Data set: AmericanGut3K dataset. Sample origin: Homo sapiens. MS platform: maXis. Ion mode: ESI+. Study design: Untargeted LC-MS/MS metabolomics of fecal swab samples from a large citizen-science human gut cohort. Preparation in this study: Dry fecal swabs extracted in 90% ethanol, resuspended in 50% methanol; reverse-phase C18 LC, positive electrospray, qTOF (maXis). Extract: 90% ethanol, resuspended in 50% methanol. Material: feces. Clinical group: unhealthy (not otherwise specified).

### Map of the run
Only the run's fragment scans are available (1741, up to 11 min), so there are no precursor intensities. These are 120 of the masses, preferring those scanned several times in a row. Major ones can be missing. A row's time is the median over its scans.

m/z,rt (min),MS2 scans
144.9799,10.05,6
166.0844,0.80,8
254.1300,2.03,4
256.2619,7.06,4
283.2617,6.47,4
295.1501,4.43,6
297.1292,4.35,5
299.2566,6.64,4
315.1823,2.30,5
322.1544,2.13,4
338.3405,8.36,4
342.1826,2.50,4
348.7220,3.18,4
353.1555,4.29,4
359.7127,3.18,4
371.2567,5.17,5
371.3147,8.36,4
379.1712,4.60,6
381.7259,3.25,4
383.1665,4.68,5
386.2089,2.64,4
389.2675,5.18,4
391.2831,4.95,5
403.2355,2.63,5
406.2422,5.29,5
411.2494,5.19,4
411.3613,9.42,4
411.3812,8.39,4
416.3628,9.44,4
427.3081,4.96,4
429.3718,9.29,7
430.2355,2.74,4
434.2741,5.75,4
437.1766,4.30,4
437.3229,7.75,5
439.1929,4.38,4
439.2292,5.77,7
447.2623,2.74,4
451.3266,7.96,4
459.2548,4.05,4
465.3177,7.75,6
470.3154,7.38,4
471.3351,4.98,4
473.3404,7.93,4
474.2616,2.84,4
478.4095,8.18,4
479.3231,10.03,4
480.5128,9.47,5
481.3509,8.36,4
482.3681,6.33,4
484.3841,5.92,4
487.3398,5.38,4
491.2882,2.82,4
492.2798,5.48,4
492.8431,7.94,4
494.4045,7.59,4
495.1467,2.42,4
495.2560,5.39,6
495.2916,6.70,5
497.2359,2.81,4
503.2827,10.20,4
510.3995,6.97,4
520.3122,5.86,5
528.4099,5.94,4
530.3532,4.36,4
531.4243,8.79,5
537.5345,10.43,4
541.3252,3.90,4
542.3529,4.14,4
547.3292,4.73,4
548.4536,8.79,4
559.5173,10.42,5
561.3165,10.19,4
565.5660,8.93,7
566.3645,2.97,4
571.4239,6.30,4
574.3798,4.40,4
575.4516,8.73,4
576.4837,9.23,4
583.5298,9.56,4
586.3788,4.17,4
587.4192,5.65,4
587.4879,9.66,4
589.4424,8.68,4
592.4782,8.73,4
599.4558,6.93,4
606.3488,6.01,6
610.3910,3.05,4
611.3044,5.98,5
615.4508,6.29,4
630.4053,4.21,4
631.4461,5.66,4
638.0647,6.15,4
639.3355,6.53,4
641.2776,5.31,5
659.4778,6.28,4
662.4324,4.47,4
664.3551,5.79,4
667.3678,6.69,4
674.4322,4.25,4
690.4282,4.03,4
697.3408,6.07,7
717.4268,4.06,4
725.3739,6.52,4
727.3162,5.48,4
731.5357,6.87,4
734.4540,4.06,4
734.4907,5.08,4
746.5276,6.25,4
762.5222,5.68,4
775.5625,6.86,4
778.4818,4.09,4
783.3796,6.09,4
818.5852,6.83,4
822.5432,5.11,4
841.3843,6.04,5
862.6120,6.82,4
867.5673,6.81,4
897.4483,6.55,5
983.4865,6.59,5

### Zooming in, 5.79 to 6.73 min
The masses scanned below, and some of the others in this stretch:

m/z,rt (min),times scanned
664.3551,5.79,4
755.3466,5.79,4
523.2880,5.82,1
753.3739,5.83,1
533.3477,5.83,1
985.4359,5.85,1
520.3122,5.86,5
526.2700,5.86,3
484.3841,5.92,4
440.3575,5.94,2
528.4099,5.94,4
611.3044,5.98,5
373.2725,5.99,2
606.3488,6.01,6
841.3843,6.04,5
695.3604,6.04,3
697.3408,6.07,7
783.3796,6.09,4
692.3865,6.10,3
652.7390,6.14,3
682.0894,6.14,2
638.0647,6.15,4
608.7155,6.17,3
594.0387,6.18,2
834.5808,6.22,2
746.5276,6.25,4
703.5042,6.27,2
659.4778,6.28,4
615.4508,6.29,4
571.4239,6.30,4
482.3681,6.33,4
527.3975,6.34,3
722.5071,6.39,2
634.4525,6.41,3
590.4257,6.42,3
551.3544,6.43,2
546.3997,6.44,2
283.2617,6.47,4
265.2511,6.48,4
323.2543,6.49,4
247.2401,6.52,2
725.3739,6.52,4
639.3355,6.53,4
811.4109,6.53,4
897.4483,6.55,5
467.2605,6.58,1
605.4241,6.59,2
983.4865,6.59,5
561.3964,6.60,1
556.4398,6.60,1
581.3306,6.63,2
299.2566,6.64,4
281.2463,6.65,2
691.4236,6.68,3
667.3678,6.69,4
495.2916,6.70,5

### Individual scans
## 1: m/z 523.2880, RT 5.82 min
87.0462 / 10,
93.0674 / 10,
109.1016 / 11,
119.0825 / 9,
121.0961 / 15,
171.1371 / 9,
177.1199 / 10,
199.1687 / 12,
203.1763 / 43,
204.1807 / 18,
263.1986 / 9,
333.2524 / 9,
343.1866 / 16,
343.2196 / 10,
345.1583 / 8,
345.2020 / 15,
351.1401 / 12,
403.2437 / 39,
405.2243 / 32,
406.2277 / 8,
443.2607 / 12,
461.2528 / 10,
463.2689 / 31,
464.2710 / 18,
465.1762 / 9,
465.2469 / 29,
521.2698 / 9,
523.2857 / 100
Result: Best ion formula, uncertain: C26H44NaO9+. Confidence 0.73.
Peak formulas, by exact mass: m/z 109.1016 C8H13+; m/z 171.1371 C10H19O2+; m/z 199.1687 C12H23O2+; m/z 343.1866 C19H28NaO4+; m/z 345.2020 C19H30NaO4+; m/z 351.1401 C16H24NaO7+; m/z 403.2437 C22H36NaO5+; m/z 463.2689 C26H39O7+; m/z 464.2710 C24H41NaO7+•; m/z 523.2857 precursor

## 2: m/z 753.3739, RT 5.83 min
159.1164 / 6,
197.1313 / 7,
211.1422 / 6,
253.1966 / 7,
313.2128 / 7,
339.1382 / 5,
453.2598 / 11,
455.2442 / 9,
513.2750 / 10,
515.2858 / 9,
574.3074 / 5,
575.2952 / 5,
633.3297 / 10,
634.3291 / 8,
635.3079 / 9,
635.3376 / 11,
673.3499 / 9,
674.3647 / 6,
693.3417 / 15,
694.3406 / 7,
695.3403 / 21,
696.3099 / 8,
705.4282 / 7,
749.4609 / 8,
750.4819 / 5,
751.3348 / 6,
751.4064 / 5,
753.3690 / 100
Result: Fragments with one fitting formula: 159.1164 C12H15+.

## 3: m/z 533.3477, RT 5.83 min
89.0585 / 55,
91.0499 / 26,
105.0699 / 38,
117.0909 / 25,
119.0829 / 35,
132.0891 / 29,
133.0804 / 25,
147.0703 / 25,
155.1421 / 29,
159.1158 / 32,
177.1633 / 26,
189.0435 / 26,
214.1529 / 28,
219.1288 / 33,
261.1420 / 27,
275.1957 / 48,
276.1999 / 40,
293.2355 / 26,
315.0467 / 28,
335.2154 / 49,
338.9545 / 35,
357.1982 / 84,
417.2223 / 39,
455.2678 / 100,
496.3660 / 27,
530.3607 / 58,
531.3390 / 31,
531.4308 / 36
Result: Fragments with one fitting formula: 159.1158 C12H15+, 105.0699 C8H9+, 89.0585 C4H9O2+.

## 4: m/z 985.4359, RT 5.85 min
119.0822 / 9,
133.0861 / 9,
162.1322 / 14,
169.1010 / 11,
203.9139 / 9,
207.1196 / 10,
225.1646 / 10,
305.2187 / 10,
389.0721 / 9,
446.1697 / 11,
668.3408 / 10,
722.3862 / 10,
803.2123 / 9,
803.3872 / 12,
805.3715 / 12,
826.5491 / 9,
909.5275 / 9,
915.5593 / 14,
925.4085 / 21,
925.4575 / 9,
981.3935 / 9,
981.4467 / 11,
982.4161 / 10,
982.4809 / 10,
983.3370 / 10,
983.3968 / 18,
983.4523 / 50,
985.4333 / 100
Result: Precursor loses C6H12O6 to 805.3715. Fragments with one fitting formula: 169.1010 C13H13+.

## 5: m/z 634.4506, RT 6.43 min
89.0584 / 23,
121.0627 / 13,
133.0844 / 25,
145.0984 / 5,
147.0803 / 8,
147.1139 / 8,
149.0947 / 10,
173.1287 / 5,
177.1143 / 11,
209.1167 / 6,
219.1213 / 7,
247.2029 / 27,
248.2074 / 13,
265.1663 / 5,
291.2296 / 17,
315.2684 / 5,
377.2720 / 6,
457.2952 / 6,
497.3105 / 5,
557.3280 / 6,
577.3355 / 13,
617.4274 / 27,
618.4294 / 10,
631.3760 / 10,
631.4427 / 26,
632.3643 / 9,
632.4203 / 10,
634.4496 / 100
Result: The ion is C33H64NO10+. This scan alone may not settle the call.

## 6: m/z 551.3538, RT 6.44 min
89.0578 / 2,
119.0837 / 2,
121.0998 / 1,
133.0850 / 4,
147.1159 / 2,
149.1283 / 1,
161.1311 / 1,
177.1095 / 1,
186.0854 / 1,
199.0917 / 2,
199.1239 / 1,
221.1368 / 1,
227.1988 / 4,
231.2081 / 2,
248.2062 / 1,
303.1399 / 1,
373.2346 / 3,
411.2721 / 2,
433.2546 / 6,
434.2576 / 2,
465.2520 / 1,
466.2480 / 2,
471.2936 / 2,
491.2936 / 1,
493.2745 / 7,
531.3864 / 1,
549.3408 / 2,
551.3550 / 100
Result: Likely formula C29H52O8 ([M+Na]+, ion C29H52NaO8+). This ion alone may not settle the call. Confidence 0.89.
Peak formulas, by exact mass: m/z 147.1159 C11H15+; m/z 161.1311 C12H17+; m/z 227.1988 C14H27O2+; m/z 303.1399 C12H24NaO7+; m/z 373.2346 C21H34NaO4+; m/z 433.2546 C23H38NaO6+; m/z 493.2745 C25H42NaO8+; m/z 551.3550 precursor

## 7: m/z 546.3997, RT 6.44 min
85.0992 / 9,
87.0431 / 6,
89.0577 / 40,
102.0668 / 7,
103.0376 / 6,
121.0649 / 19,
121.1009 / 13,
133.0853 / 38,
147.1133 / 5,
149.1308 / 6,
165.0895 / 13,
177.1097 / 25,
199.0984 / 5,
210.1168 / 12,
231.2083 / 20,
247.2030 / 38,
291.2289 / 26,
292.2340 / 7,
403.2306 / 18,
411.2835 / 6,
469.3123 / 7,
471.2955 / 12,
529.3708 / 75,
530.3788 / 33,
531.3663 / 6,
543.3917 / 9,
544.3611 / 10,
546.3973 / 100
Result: Appears at about the same time as scan 6, and the two masses fit one molecule, C29H52O8, as [M+Na]+ there and [M+NH4]+ here. So this ion is probably C29H56NO8+.

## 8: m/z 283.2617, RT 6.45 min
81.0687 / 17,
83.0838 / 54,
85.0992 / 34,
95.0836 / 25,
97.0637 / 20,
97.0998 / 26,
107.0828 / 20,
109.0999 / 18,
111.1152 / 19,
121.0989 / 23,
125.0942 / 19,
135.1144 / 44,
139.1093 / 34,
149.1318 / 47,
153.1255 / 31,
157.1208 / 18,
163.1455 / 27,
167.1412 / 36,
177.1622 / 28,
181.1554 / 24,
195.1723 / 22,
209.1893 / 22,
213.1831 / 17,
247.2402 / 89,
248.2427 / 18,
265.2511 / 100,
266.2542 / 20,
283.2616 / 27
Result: The ion is C18H35O2+. This scan alone may not settle the call. Much of the strong signal is not assigned to this ion.

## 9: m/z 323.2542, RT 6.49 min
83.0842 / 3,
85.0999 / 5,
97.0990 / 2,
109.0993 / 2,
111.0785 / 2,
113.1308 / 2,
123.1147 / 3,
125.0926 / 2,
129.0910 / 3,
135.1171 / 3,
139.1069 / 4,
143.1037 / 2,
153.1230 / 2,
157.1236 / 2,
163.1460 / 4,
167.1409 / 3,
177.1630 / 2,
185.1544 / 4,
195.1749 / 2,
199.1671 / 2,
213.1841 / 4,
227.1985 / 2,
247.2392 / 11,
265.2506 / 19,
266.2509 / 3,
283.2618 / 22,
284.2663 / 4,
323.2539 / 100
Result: Best ion formula, uncertain: C18H36NaO3+. Confidence 0.85.
Peak formulas, by exact mass: m/z 111.0785 C5H12NaO+; m/z 125.0926 C6H14NaO+; m/z 129.0910 C7H13O2+; m/z 135.1171 C10H15+; m/z 167.1409 C9H20NaO+; m/z 177.1630 C13H21+; m/z 185.1544 C11H21O2+; m/z 195.1749 C13H23O+; m/z 213.1841 C13H25O2+; m/z 283.2618 C18H35O2+; m/z 323.2539 precursor

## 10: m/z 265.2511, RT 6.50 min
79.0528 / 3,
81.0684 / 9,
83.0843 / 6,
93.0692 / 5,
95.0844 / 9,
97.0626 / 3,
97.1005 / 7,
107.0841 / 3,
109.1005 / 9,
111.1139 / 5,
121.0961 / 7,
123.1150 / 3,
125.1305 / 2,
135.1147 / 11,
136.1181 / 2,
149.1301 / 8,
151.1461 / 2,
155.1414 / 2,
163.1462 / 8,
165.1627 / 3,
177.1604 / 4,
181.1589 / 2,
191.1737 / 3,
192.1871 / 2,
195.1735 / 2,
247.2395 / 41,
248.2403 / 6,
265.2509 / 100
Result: The ion is C18H33O+. This scan alone may not settle the call.

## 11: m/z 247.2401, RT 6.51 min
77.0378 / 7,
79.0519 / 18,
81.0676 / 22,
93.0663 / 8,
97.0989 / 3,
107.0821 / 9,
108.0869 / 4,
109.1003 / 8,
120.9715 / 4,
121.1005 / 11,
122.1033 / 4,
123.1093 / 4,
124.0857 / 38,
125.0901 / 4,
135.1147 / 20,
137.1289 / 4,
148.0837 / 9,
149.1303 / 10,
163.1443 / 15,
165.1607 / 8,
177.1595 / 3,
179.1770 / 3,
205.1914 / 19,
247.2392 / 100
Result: Fragments with one fitting formula: 121.1005 C9H13+, 109.1003 C8H13+, 77.0378 C6H5+.

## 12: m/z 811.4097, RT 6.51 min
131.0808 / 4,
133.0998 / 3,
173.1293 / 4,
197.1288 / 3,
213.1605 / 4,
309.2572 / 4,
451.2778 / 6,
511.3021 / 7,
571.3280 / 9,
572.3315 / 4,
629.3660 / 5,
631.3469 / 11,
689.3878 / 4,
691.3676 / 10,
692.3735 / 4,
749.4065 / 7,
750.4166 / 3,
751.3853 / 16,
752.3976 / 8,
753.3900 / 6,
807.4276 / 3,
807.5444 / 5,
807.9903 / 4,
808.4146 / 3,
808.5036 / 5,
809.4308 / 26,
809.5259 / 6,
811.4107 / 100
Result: Best ion formula, uncertain: C39H64NaO16+. This scan alone may not settle the call. Confidence 0.81.
Peak formulas, by exact mass: m/z 309.2572 C23H33+; m/z 511.3021 C29H44NaO6+; m/z 571.3280 C26H51O13+; m/z 631.3469 C33H52NaO10+; m/z 749.4065 C38H62NaO13+; m/z 750.4166 C38H63NaO13+•; m/z 751.3853 C37H60NaO14+; m/z 811.4107 precursor

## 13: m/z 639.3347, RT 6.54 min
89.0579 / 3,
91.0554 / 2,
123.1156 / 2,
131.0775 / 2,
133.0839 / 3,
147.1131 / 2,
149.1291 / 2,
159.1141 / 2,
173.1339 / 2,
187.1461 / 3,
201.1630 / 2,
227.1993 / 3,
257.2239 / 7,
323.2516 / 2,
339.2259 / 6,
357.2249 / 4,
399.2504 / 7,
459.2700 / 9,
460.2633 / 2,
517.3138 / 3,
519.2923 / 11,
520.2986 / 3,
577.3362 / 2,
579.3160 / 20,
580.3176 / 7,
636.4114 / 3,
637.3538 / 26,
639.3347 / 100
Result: Best ion formula, uncertain: C31H52NaO12+. This scan alone may not settle the call. Confidence 0.79.
Peak formulas, by exact mass: m/z 123.1156 C9H15+; m/z 201.1630 C15H21+; m/z 227.1993 C14H27O2+; m/z 399.2504 C23H36NaO4+; m/z 459.2700 C25H40NaO6+; m/z 577.3362 C30H50NaO9+; m/z 639.3347 precursor

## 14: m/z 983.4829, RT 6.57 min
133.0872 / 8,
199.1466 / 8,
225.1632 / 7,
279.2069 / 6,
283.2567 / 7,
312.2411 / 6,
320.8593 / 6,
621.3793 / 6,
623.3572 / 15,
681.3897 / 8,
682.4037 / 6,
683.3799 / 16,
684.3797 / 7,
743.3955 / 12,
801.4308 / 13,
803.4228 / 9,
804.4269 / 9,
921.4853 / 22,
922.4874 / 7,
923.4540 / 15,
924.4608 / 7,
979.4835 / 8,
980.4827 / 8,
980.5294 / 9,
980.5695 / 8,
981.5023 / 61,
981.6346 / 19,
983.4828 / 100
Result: Best ion formula, uncertain: C47H76NaO20+.

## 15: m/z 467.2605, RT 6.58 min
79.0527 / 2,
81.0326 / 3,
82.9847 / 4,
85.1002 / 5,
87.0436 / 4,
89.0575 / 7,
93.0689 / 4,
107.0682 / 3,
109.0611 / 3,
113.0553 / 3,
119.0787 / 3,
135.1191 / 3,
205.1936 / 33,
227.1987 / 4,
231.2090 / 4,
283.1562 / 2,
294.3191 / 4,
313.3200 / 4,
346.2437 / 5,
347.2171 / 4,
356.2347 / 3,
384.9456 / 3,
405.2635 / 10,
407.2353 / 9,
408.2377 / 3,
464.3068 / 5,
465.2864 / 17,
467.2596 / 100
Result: Best ion formula, uncertain: C23H40NaO8+. This scan alone may not settle the call.

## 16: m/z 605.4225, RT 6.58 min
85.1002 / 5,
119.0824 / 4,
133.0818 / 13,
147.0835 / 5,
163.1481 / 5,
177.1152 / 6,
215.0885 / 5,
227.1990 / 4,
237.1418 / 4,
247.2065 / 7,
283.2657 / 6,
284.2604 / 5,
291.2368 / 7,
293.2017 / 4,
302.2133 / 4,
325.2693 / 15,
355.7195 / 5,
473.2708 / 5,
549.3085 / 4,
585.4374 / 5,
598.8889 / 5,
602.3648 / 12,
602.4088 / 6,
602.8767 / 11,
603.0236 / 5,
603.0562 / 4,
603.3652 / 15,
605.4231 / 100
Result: Best ion formula, uncertain: C30H62NaO10+. This scan alone may not settle the call.

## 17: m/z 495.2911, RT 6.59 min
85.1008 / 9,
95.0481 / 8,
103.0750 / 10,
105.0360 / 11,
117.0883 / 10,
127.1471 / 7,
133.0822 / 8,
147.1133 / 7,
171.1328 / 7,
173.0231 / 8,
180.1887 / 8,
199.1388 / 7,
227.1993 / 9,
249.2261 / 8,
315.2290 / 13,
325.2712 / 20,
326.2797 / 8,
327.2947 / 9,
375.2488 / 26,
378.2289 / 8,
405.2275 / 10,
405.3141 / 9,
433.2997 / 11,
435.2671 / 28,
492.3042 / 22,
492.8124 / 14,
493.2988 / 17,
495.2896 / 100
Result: Best ion formula, uncertain: C25H44NaO8+. This scan alone may not settle the call.

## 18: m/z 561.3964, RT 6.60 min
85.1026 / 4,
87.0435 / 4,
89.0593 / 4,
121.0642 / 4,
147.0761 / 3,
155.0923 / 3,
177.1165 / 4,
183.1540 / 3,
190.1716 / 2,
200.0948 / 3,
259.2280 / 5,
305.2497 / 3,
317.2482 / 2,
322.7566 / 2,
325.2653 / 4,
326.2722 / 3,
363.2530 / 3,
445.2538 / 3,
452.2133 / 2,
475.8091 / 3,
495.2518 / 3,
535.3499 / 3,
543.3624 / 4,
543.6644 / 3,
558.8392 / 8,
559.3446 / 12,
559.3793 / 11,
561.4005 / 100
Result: Fragments with one fitting formula: 147.0761 C5H11N2O3+, 89.0593 C4H9O2+, 87.0435 C4H7O2+.

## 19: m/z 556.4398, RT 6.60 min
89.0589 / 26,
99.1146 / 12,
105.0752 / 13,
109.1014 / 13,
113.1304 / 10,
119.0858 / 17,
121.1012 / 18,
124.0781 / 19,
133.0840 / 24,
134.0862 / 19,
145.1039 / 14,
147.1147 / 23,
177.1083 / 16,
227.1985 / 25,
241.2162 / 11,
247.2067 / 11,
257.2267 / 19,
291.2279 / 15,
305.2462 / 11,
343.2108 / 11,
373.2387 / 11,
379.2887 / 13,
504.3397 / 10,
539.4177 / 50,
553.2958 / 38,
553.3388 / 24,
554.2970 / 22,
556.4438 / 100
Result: Likely formula C28H58O9 ([M+NH4]+, ion C28H62NO9+).

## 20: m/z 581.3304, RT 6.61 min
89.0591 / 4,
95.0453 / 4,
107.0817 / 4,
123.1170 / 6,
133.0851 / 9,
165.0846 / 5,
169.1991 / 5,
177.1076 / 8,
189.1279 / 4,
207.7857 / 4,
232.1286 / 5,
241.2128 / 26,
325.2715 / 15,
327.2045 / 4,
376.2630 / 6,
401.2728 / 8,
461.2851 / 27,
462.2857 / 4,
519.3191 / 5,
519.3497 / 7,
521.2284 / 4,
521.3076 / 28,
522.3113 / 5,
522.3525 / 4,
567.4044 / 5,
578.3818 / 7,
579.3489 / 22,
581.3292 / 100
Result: Best ion formula, uncertain: C31H49O10+. This scan alone may not settle the call.

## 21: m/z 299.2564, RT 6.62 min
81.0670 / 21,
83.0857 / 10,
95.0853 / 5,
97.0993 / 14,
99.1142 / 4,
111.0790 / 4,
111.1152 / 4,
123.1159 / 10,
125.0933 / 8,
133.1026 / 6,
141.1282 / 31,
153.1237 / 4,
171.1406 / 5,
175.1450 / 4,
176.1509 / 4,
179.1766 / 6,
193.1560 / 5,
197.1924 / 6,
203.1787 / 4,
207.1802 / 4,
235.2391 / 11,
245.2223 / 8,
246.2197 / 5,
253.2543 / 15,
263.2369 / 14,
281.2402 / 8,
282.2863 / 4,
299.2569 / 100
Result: The ion is C18H35O3+. This scan alone may not settle the call.

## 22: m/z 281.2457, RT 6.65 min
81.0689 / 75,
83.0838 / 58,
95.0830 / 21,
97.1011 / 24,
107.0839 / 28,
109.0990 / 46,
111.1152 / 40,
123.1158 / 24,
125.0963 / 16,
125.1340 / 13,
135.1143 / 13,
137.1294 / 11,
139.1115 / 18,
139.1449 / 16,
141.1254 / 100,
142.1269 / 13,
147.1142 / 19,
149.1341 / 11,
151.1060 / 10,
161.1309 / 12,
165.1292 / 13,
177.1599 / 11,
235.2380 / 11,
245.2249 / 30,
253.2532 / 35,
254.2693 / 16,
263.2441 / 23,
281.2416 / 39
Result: Best ion formula, uncertain: C18H33O2+. This scan alone may not settle the call. Much of the strong signal is not assigned to this ion.

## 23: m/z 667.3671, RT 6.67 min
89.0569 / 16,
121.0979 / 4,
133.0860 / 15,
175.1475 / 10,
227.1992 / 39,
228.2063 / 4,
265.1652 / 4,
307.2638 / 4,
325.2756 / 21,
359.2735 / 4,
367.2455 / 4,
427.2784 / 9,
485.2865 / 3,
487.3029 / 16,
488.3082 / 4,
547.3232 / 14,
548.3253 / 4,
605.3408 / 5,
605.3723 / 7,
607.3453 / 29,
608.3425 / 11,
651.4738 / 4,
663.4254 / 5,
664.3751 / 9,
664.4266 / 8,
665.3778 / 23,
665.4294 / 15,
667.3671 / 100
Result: Precursor loses C2H4O2 to 607.3453, C6H12O6 to 487.3029.

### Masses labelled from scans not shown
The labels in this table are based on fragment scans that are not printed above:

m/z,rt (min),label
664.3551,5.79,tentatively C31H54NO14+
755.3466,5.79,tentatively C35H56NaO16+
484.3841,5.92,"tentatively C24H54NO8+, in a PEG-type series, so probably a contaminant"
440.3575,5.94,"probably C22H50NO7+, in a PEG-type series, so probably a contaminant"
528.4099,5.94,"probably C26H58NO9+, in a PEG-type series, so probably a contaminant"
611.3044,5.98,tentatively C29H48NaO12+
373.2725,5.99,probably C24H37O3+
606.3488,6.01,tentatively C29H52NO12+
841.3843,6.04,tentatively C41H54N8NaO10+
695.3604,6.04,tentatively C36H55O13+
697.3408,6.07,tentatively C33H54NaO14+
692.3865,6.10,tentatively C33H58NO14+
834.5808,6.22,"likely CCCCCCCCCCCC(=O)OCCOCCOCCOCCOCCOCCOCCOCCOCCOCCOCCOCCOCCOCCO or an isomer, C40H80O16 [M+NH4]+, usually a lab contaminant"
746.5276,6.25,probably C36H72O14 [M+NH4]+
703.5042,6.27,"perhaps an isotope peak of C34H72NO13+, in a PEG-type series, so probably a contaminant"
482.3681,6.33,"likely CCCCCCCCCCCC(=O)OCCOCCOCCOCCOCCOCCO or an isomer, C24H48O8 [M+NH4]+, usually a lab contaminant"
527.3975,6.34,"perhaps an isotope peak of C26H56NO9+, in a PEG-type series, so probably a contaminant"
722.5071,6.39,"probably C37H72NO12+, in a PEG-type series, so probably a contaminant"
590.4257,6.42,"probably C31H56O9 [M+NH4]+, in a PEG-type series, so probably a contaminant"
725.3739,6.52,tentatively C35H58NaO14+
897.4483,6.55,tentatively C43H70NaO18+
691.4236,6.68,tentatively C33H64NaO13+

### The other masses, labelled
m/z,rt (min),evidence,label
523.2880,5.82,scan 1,tentatively C26H44NaO9+
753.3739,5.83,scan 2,unknown
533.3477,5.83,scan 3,unknown
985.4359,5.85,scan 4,unknown
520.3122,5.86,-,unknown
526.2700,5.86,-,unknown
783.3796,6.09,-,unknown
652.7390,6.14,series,"likely an ethoxylated polymer, one of a series 44.026 Da apart in neutral mass"
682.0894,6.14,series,"likely an ethoxylated polymer, one of a series 44.026 Da apart in neutral mass"
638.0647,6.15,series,"likely an ethoxylated polymer, one of a series 44.026 Da apart in neutral mass"
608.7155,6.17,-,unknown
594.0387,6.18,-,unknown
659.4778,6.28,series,"likely an ethoxylated polymer, one of a series 44.026 Da apart in neutral mass"
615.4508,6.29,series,"likely an ethoxylated polymer, one of a series 44.026 Da apart in neutral mass"
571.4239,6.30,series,"likely an ethoxylated polymer, one of a series 44.026 Da apart in neutral mass"
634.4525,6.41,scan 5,"probably C33H64NO10+, in a PEG-type series, so probably a contaminant"
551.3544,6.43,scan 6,probably C29H52O8 [M+Na]+
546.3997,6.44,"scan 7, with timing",probably [M+NH4]+ of the molecule that gives 551.3544 (C29H52O8)
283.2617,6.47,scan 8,probably C18H35O2+ (the spectrum may be mixed)
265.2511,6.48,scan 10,probably C18H33O+
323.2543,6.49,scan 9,tentatively C18H36NaO3+
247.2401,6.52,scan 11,unknown
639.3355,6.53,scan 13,tentatively C31H52NaO12+
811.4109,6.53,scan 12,tentatively C39H64NaO16+
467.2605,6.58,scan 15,tentatively C23H40NaO8+
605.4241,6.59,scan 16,tentatively C30H62NaO10+
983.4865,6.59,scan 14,tentatively C47H76NaO20+
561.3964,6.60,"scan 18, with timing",probably [M+Na]+ of the molecule that gives 556.4398 (C28H58O9)
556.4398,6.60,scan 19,probably C28H58O9 [M+NH4]+
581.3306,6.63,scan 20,tentatively C31H49O10+
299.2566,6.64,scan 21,probably C18H35O3+
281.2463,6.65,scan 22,tentatively C18H33O2+ (the spectrum may be mixed)
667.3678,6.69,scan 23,unknown
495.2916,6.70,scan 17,tentatively C25H44NaO8+

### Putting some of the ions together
- At 6.43 min, 2 masses probably come from one molecule, C29H52O8: 551.3544 [M+Na]+ and 546.3997 [M+NH4]+.
- At 6.60 min, 2 masses probably come from one molecule, C28H58O9: 556.4398 [M+NH4]+ and 561.3964 [M+Na]+.